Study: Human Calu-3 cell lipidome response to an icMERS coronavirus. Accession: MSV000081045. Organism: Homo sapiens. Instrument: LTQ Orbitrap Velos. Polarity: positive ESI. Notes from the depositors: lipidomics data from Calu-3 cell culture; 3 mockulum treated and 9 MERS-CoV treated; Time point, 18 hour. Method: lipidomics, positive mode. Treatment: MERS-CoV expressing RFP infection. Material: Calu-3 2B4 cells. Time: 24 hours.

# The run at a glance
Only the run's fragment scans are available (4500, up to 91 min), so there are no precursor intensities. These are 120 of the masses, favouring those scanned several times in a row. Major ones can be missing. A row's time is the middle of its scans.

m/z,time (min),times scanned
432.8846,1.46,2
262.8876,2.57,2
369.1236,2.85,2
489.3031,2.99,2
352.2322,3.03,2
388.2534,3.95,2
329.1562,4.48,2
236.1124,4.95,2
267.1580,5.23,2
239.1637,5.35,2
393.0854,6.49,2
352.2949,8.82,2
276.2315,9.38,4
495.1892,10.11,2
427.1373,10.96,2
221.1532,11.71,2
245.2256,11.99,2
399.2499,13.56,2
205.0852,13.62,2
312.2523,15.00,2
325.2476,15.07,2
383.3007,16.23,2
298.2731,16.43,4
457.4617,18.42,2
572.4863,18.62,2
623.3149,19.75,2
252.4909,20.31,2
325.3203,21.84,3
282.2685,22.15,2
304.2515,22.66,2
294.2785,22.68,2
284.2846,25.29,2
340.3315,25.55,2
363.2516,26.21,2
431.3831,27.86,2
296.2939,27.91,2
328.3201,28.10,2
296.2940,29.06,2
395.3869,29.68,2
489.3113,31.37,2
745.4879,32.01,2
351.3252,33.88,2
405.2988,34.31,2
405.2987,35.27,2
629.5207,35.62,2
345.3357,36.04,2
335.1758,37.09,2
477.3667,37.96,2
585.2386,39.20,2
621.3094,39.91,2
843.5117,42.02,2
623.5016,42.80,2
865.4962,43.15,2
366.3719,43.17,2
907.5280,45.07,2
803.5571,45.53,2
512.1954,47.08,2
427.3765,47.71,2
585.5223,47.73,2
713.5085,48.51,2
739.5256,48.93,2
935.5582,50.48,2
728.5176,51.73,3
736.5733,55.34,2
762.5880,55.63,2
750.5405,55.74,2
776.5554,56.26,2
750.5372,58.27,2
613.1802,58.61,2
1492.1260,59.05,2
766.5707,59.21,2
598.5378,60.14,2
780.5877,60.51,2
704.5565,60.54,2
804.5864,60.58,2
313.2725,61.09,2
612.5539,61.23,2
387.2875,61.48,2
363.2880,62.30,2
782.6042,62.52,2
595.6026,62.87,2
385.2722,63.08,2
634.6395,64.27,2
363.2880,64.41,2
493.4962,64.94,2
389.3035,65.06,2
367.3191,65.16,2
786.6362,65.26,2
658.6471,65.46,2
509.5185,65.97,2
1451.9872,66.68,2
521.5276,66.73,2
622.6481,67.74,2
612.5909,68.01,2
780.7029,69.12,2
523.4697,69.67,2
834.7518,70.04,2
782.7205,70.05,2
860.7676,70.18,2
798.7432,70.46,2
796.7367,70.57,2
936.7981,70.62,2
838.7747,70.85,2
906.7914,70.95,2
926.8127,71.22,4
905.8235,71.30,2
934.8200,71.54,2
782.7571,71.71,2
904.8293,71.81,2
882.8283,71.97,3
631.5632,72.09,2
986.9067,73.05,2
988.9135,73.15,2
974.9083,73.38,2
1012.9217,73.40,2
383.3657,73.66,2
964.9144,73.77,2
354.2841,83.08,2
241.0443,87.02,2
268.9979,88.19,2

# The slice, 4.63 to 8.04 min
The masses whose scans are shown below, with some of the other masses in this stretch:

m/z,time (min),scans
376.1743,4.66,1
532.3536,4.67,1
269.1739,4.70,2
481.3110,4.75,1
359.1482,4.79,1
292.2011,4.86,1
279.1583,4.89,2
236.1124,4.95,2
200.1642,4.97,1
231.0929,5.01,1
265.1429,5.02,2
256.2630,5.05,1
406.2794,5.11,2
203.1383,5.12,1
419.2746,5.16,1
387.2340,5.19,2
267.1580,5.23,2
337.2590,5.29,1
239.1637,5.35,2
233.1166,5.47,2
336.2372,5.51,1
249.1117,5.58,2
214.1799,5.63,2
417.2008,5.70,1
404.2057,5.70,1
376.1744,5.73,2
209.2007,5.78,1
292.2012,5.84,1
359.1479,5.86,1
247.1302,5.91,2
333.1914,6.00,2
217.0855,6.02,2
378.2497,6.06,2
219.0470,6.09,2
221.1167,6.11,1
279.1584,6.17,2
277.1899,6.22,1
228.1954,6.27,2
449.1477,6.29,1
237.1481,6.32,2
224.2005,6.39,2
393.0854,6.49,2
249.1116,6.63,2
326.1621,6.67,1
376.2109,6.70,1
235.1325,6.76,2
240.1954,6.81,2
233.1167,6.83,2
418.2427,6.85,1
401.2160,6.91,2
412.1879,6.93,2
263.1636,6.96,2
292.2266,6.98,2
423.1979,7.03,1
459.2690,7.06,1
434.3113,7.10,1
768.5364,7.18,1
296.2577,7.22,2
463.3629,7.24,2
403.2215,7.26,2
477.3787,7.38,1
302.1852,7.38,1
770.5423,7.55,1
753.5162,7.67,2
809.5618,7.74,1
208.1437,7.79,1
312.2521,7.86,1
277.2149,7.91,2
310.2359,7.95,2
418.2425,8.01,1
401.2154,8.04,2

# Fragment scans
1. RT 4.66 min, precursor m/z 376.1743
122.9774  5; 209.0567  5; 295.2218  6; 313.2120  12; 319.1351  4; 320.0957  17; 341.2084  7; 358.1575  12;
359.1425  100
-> Tentative composition C20H26NO6+.

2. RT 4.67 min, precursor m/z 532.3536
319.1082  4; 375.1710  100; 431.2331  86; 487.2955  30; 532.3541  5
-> Candidate ion formulas, none certain: C31H51NO4P+, score 0.81. If right, neutral C31H50NO4P, [M+H]+. If C31H51NO4P+: fragments: 487.2955 C29H44O4P+, 431.2331 C25H36O4P+, 375.1710 C21H28O4P+. Neutral losses: C2H7N to 487.2955.

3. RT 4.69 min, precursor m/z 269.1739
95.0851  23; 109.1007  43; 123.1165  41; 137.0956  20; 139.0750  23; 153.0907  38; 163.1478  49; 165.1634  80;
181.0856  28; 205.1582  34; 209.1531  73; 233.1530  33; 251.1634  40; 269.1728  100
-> The ion is C15H25O4+.
Peak formulas, by exact mass: 95.0851 = C7H11+ loss of C8H14O4; 109.1007 = C8H13+ loss of C7H12O4; 123.1165 = C9H15+ loss of C6H10O4; 137.0956 = C9H13O+ loss of C6H12O3; 139.0750 = C8H11O2+ loss of C7H14O2; 153.0907 = C9H13O2+ loss of C6H12O2; 163.1478 = C12H19+ loss of C3H6O4; 165.1634 = C12H21+ loss of C3H4O4; 181.0856 = C10H13O3+ loss of C5H12O; 205.1582 = C14H21O+ loss of CH2O2 + H2O; 209.1531 = C13H21O2+ loss of C2H4O2; 233.1530 = C15H21O2+ loss of 2 H2O; 251.1634 = C15H23O3+ loss of H2O; 269.1728 = C15H25O4+ precursor

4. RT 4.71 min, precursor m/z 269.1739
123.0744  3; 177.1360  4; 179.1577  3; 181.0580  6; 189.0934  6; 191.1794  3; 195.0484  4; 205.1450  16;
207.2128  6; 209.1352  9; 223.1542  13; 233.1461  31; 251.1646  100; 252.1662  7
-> Tentative composition C15H25O4+.
Peak formulas, by exact mass: 251.1646 = C15H23O3+ loss of H2O

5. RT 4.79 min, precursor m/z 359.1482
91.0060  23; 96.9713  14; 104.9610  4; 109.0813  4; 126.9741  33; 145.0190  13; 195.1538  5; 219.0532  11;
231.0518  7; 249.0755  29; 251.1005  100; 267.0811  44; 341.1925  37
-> The ion is C20H23O6+. A better scan would help confirm this. Some main peaks are unassigned, so the spectrum may be mixed.

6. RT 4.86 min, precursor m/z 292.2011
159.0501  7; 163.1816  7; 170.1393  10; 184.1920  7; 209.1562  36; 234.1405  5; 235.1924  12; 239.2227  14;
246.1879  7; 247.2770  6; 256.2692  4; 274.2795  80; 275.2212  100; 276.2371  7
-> Tentative composition C16H26N3O2+. A better scan would help confirm this.

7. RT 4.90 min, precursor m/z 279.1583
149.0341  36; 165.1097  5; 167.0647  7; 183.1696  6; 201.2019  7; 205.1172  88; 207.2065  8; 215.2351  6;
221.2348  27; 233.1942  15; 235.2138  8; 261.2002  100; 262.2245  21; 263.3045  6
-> The ion is C16H23O4+. A better scan would help confirm this. Some main peaks are unassigned, so the spectrum may be mixed.

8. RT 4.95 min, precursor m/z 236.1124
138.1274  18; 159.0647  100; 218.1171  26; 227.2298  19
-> [M+NH4]+ of C9H14O6; a weak lead is triacetin, CC(=O)OCC(COC(C)=O)OC(C)=O or something close to it.
Peak formulas, by exact mass: 159.0647 = C7H11O4+ loss of C2H7NO2
Structure candidates for C9H14O6 [M+NH4]+, most likely first: 0.41 triacetin, CC(=O)OCC(COC(C)=O)OC(C)=O; 0.59 not listed

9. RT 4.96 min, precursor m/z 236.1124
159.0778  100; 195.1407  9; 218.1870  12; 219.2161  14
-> Tentative composition C9H18NO6+. A better scan would help confirm this. Some main peaks are unassigned, so the spectrum may be mixed.

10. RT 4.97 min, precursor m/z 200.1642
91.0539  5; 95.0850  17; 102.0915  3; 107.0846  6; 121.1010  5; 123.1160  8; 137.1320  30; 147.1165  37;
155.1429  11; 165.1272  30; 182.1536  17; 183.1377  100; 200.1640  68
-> The ion is C11H22NO2+.
Peak formulas, by exact mass: 91.0539 = C7H7+; 95.0850 = C7H11+ loss of C4H11NO2; 107.0846 = C8H11+; 121.1010 = C9H13+; 123.1160 = C9H15+ loss of C2H7NO2; 137.1320 = C10H17+ loss of CH5NO2; 147.1165 = C11H15+ loss of 2 H2O + NH3; 155.1429 = C10H19O+ loss of CH3NO; 165.1272 = C11H17O+ loss of H2O + NH3; 182.1536 = C11H20NO+ loss of H2O; 183.1377 = C11H19O2+ loss of NH3; 200.1640 = C11H22NO2+ precursor

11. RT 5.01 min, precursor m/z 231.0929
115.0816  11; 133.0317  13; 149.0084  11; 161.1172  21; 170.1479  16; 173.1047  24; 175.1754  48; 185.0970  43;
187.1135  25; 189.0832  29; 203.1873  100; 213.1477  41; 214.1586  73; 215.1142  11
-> Neutral losses: C2H2O to 189.0832.

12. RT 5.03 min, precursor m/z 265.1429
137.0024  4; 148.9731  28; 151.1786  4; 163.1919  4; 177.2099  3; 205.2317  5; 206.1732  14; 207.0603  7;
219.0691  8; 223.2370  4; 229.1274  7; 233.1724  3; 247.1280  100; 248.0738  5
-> Tentative composition C15H21O4+. Some main peaks are unassigned, so the spectrum may be mixed.

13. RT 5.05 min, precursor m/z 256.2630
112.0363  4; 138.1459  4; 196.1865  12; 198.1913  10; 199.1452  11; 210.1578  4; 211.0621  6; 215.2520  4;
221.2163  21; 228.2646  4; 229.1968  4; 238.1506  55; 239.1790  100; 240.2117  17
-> Tentative composition C16H34NO+.

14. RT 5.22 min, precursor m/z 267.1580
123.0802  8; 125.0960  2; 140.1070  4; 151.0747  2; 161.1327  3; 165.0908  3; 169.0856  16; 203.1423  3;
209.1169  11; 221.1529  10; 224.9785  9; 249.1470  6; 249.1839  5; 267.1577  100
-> The ion is C15H23O4+.
Peak formulas, by exact mass: 123.0802 = C8H11O+ loss of C7H12O3; 125.0960 = C8H13O+ loss of C7H10O3; 151.0747 = C9H11O2+ loss of C6H12O2; 161.1327 = C12H17+ loss of C3H6O4; 165.0908 = C10H13O2+ loss of C5H10O2; 169.0856 = C9H13O3+ loss of C6H10O; 203.1423 = C14H19O+ loss of CH2O2 + H2O; 209.1169 = C12H17O3+ loss of C3H6O; 221.1529 = C14H21O2+ loss of CH2O2; 249.1470 = C15H21O3+ loss of H2O; 267.1577 = C15H23O4+ precursor

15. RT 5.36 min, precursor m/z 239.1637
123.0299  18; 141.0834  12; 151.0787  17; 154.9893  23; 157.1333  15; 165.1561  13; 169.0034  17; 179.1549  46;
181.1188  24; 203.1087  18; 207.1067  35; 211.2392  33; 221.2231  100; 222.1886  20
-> The ion is C14H23O3+. A better scan would help confirm this. Some main peaks are unassigned, so the spectrum may be mixed.

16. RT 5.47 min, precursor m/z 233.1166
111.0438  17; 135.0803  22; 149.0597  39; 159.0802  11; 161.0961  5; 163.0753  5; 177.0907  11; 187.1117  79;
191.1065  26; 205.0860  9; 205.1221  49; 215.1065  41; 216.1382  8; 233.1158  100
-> Likely formula C14H16O3 ([M+H]+, ion C14H17O3+).
Peak formulas, by exact mass: 111.0438 = C6H7O2+ loss of C8H10O; 135.0803 = C9H11O+ loss of C5H6O2; 149.0597 = C9H9O2+ loss of C5H8O; 159.0802 = C11H11O+ loss of C3H6O2; 161.0961 = C11H13O+ loss of C3H4O2; 163.0753 = C10H11O2+ loss of C4H6O; 177.0907 = C11H13O2+ loss of C3H4O; 187.1117 = C13H15O+ loss of CH2O2; 191.1065 = C12H15O2+ loss of C2H2O; 205.0860 = C12H13O3+ loss of C2H4; 205.1221 = C13H17O2+ loss of CO; 215.1065 = C14H15O2+ loss of H2O; 233.1158 = C14H17O3+ precursor

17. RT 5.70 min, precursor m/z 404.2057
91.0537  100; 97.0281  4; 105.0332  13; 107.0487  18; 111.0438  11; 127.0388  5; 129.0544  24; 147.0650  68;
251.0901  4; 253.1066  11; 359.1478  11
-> The ion is C22H30NO6+.
Peak formulas, by exact mass: 91.0537 = C7H7+; 97.0281 = C5H5O2+; 105.0332 = C7H5O+; 107.0487 = C7H7O+; 111.0438 = C6H7O2+; 127.0388 = C6H7O3+; 129.0544 = C6H9O3+; 147.0650 = C6H11O4+; 251.0901 = C13H15O5+ loss of C9H15NO; 253.1066 = C13H17O5+ loss of C9H13NO; 359.1478 = C20H23O6+ loss of C2H7N

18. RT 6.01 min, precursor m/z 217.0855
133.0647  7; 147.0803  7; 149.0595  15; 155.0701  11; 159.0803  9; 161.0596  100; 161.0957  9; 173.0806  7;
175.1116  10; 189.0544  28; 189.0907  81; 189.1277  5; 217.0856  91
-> The ion is C13H13O3+.
Peak formulas, by exact mass: 133.0647 = C9H9O+ loss of C4H4O2; 147.0803 = C10H11O+ loss of C3H2O2; 149.0595 = C9H9O2+ loss of C4H4O; 159.0803 = C11H11O+ loss of C2H2O2; 161.0596 = C10H9O2+ loss of C3H4O; 161.0957 = C11H13O+ loss of C2O2; 189.0544 = C11H9O3+ loss of C2H4; 189.0907 = C12H13O2+ loss of CO; 217.0856 = C13H13O3+ precursor

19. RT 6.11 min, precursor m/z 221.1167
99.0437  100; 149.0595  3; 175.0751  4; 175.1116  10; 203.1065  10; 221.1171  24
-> The ion is C13H17O3+.
Peak formulas, by exact mass: 99.0437 = C5H7O2+ loss of C8H10O; 175.1116 = C12H15O+ loss of CH2O2; 203.1065 = C13H15O2+ loss of H2O; 221.1171 = C13H17O3+ precursor

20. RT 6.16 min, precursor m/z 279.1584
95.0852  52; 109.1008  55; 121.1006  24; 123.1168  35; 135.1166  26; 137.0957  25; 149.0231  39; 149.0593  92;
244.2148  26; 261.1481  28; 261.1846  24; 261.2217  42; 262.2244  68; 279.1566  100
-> The ion is C16H23O4+.
Peak formulas, by exact mass: 95.0852 = C7H11+ loss of C9H12O4; 109.1008 = C8H13+ loss of C8H10O4; 121.1006 = C9H13+ loss of C7H10O4; 123.1168 = C9H15+ loss of C7H8O4; 135.1166 = C10H15+ loss of C6H8O4; 137.0957 = C9H13O+ loss of C7H10O3; 149.0231 = C8H5O3+ loss of C8H18O; 149.0593 = C9H9O2+ loss of C7H14O2; 261.1481 = C16H21O3+ loss of H2O; 279.1566 = C16H23O4+ precursor

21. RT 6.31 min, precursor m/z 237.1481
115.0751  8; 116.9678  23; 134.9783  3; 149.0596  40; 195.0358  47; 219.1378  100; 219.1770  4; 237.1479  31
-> Likely formula C14H20O3 ([M+H]+, ion C14H21O3+). Class: Organooxygen compounds.
Peak formulas, by exact mass: 115.0751 = C6H11O2+ loss of C8H10O; 149.0596 = C9H9O2+ loss of C5H12O; 219.1378 = C14H19O2+ loss of H2O; 237.1479 = C14H21O3+ precursor

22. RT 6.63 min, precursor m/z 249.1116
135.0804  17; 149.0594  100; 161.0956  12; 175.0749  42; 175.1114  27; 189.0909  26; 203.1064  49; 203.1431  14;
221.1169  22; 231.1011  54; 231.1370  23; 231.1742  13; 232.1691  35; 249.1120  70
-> The ion is C14H17O4+.
Peak formulas, by exact mass: 135.0804 = C9H11O+ loss of C5H6O3; 149.0594 = C9H9O2+ loss of C5H8O2; 161.0956 = C11H13O+ loss of C3H4O3; 175.0749 = C11H11O2+ loss of C3H6O2; 175.1114 = C12H15O+ loss of C2H2O3; 189.0909 = C12H13O2+ loss of C2H4O2; 203.1064 = C13H15O2+ loss of CH2O2; 221.1169 = C13H17O3+ loss of CO; 231.1011 = C14H15O3+ loss of H2O; 249.1120 = C14H17O4+ precursor

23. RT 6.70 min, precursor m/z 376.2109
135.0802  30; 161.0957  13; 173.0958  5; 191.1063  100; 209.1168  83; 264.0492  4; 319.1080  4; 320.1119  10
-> Bisphenol A (2,3-dihydroxypropyl) glycidyl ether, C21H26O5, [M+NH4]+, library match (level 2). SMILES CC(C)(c1ccc(OCC(O)CO)cc1)c1ccc(OCC2CO2)cc1.
Peak formulas, by exact mass: 135.0802 = C9H11O+; 161.0957 = C11H13O+; 173.0958 = C12H13O+; 191.1063 = C12H15O2+ (piece *C(C)(C)c1ccc(OCC2CO2)cc1); 209.1168 = C12H17O3+ (piece *C(C)(C)c1ccc(OCC(O)CO)cc1)

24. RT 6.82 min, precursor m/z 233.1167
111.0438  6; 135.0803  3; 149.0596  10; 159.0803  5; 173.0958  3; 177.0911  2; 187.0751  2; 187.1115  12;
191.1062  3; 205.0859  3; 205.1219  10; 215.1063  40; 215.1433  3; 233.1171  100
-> The ion is C14H17O3+.
Peak formulas, by exact mass: 111.0438 = C6H7O2+ loss of C8H10O; 135.0803 = C9H11O+ loss of C5H6O2; 149.0596 = C9H9O2+ loss of C5H8O; 159.0803 = C11H11O+ loss of C3H6O2; 173.0958 = C12H13O+ loss of C2H4O2; 177.0911 = C11H13O2+ loss of C3H4O; 187.0751 = C12H11O2+ loss of C2H6O; 187.1115 = C13H15O+ loss of CH2O2; 191.1062 = C12H15O2+ loss of C2H2O; 205.0859 = C12H13O3+ loss of C2H4; 205.1219 = C13H17O2+ loss of CO; 215.1063 = C14H15O2+ loss of H2O; 233.1171 = C14H17O3+ precursor

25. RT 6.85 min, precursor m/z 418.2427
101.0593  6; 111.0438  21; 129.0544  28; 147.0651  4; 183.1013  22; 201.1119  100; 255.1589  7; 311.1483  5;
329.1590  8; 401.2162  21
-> Tentative: (AA-BD)2 cylic (C20H32O8, [M+NH4]+), O=C1CCCCC(=O)OCCCCOC(=O)CCCCC(=O)OCCCCO1, or a close isomer.
Peak formulas, by exact mass: 101.0593 = C5H9O2+; 111.0438 = C6H7O2+; 129.0544 = C6H9O3+; 147.0651 = C6H11O4+; 183.1013 = C10H15O3+; 201.1119 = C10H17O4+; 255.1589 = C14H23O4+ loss of C6H13NO4; 401.2162 = C20H33O8+ loss of NH3

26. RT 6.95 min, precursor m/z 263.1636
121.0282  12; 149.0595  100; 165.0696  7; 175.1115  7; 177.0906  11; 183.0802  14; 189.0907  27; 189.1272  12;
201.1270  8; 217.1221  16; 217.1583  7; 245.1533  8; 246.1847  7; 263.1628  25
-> Likely formula C16H22O3 ([M+H]+, ion C16H23O3+).
Peak formulas, by exact mass: 121.0282 = C7H5O2+ loss of C9H18O; 149.0595 = C9H9O2+ loss of C7H14O; 165.0696 = C13H9+; 175.1115 = C12H15O+ loss of C4H8O2; 177.0906 = C11H13O2+ loss of C5H10O; 183.0802 = C13H11O+; 189.0907 = C12H13O2+ loss of C4H10O; 189.1272 = C13H17O+ loss of C3H6O2; 201.1270 = C14H17O+ loss of C2H6O2; 217.1221 = C14H17O2+ loss of C2H6O; 217.1583 = C15H21O+ loss of CH2O2; 245.1533 = C16H21O2+ loss of H2O; 263.1628 = C16H23O3+ precursor

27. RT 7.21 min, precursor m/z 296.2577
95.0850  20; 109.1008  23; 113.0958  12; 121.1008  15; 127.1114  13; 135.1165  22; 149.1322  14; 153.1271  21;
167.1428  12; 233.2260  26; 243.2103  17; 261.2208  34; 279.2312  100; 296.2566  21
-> The ion is C18H34NO2+.
Peak formulas, by exact mass: 95.0850 = C7H11+; 109.1008 = C8H13+ loss of C10H21NO2; 113.0958 = C7H13O+ loss of C11H21NO; 121.1008 = C9H13+ loss of C9H21NO2; 127.1114 = C8H15O+ loss of C10H19NO; 135.1165 = C10H15+ loss of C8H19NO2; 149.1322 = C11H17+ loss of C7H17NO2; 153.1271 = C10H17O+ loss of C8H17NO; 167.1428 = C11H19O+ loss of C7H15NO; 233.2260 = C17H29+ loss of CH5NO2; 243.2103 = C18H27+ loss of 2 H2O + NH3; 261.2208 = C18H29O+ loss of H2O + NH3; 279.2312 = C18H31O2+ loss of NH3; 296.2566 = C18H34NO2+ precursor

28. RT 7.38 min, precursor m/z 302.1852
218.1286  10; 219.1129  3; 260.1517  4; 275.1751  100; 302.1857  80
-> Likely formula C17H23N3O2 ([M+H]+, ion C17H24N3O2+).
Peak formulas, by exact mass: 218.1286 = C12H16N3O+ loss of C5H8O; 275.1751 = C16H23N2O2+ loss of HCN; 302.1857 = C17H24N3O2+ precursor

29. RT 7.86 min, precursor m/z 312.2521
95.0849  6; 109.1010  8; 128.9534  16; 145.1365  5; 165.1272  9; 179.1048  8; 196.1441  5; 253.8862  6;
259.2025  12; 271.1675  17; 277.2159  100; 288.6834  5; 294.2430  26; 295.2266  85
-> The ion is C18H34NO3+.
Peak formulas, by exact mass: 95.0849 = C7H11+; 109.1010 = C8H13+; 165.1272 = C11H17O+ loss of C7H17NO2; 277.2159 = C18H29O2+ loss of H2O + NH3; 294.2430 = C18H32NO2+ loss of H2O; 295.2266 = C18H31O3+ loss of NH3

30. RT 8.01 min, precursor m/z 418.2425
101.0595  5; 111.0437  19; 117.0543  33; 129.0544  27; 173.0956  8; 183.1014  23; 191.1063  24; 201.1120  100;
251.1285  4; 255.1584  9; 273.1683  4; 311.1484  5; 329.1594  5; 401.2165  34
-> The ion is C20H36NO8+.
Peak formulas, by exact mass: 101.0595 = C5H9O2+; 111.0437 = C6H7O2+; 117.0543 = C5H9O3+; 129.0544 = C6H9O3+; 173.0956 = C12H13O+; 183.1014 = C10H15O3+; 191.1063 = C12H15O2+; 201.1120 = C10H17O4+; 255.1584 = C14H23O4+ loss of C6H13NO4; 273.1683 = C14H25O5+ loss of C6H11NO3; 329.1594 = C16H25O7+ loss of C4H11NO; 401.2165 = C20H33O8+ loss of NH3

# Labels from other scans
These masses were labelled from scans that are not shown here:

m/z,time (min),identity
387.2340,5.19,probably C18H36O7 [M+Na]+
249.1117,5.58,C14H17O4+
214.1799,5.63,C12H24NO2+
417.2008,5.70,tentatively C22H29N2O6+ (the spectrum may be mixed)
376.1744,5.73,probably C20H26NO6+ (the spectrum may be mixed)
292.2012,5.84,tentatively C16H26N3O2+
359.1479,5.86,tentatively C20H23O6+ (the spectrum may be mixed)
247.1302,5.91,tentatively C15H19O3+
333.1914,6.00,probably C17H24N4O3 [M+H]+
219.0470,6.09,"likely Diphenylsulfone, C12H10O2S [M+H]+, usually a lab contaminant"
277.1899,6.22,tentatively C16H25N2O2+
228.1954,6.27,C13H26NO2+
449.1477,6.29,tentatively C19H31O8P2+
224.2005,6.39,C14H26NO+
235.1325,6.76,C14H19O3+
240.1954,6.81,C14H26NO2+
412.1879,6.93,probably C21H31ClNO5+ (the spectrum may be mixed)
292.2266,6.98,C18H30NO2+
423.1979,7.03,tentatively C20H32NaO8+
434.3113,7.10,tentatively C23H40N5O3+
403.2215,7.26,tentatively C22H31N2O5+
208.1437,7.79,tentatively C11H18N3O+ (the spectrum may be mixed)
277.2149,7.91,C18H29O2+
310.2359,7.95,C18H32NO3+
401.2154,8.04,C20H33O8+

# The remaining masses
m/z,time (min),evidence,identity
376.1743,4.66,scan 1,tentatively C20H26NO6+
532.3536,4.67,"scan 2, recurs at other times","unknown (perhaps background, or a peak's tail)"
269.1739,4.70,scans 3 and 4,C15H25O4+
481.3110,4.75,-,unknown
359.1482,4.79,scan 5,probably C20H23O6+ (the spectrum may be mixed)
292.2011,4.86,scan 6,tentatively C16H26N3O2+
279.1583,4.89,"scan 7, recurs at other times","probably C16H23O4+ (the spectrum may be mixed) (perhaps background, or a peak's tail)"
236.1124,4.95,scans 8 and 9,"tentatively triacetin or an isomer, C9H14O6 [M+NH4]+"
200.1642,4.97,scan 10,C11H22NO2+
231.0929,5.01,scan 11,unknown
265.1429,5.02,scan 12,tentatively C15H21O4+ (the spectrum may be mixed)
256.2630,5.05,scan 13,tentatively C16H34NO+
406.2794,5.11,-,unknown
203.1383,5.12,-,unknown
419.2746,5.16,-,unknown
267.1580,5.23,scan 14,C15H23O4+
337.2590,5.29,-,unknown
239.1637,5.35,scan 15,probably C14H23O3+ (the spectrum may be mixed)
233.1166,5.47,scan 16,probably C14H16O3 [M+H]+
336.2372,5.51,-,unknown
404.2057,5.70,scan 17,C22H30NO6+
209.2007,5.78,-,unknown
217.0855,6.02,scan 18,C13H13O3+
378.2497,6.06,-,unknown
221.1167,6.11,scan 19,C13H17O3+
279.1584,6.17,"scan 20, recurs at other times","C16H23O4+ (perhaps background, or a peak's tail)"
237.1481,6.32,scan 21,probably C14H20O3 [M+H]+
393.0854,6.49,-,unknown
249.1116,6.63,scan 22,C14H17O4+
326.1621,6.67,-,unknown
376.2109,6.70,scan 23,"putatively Bisphenol A (2,3-dihydroxypropyl) glycidyl ether, C21H26O5 [M+NH4]+, usually a lab contaminant"
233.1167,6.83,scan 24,C14H17O3+
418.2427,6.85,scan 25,"tentatively (AA-BD)2 cylic or an isomer, C20H32O8 [M+NH4]+, usually a lab contaminant"
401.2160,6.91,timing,"probably [M+H]+ of the molecule that gives 418.2427 (tentatively (AA-BD)2 cylic or an isomer), usually a lab contaminant"
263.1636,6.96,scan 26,probably C16H22O3 [M+H]+
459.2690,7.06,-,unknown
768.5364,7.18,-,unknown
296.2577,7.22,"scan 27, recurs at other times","C18H34NO2+ (perhaps background, or a peak's tail)"
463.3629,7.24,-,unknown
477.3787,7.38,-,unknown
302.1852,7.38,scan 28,probably C17H23N3O2 [M+H]+
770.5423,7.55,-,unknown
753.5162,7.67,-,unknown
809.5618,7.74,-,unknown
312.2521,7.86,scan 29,C18H34NO3+
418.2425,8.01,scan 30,C20H36NO8+

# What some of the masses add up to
- At 6.85 min, 2 masses probably come from one molecule, tentatively (AA-BD)2 cylic or an isomer (C20H32O8), usually a lab contaminant: 418.2427 [M+NH4]+ and 401.2160 [M+H]+.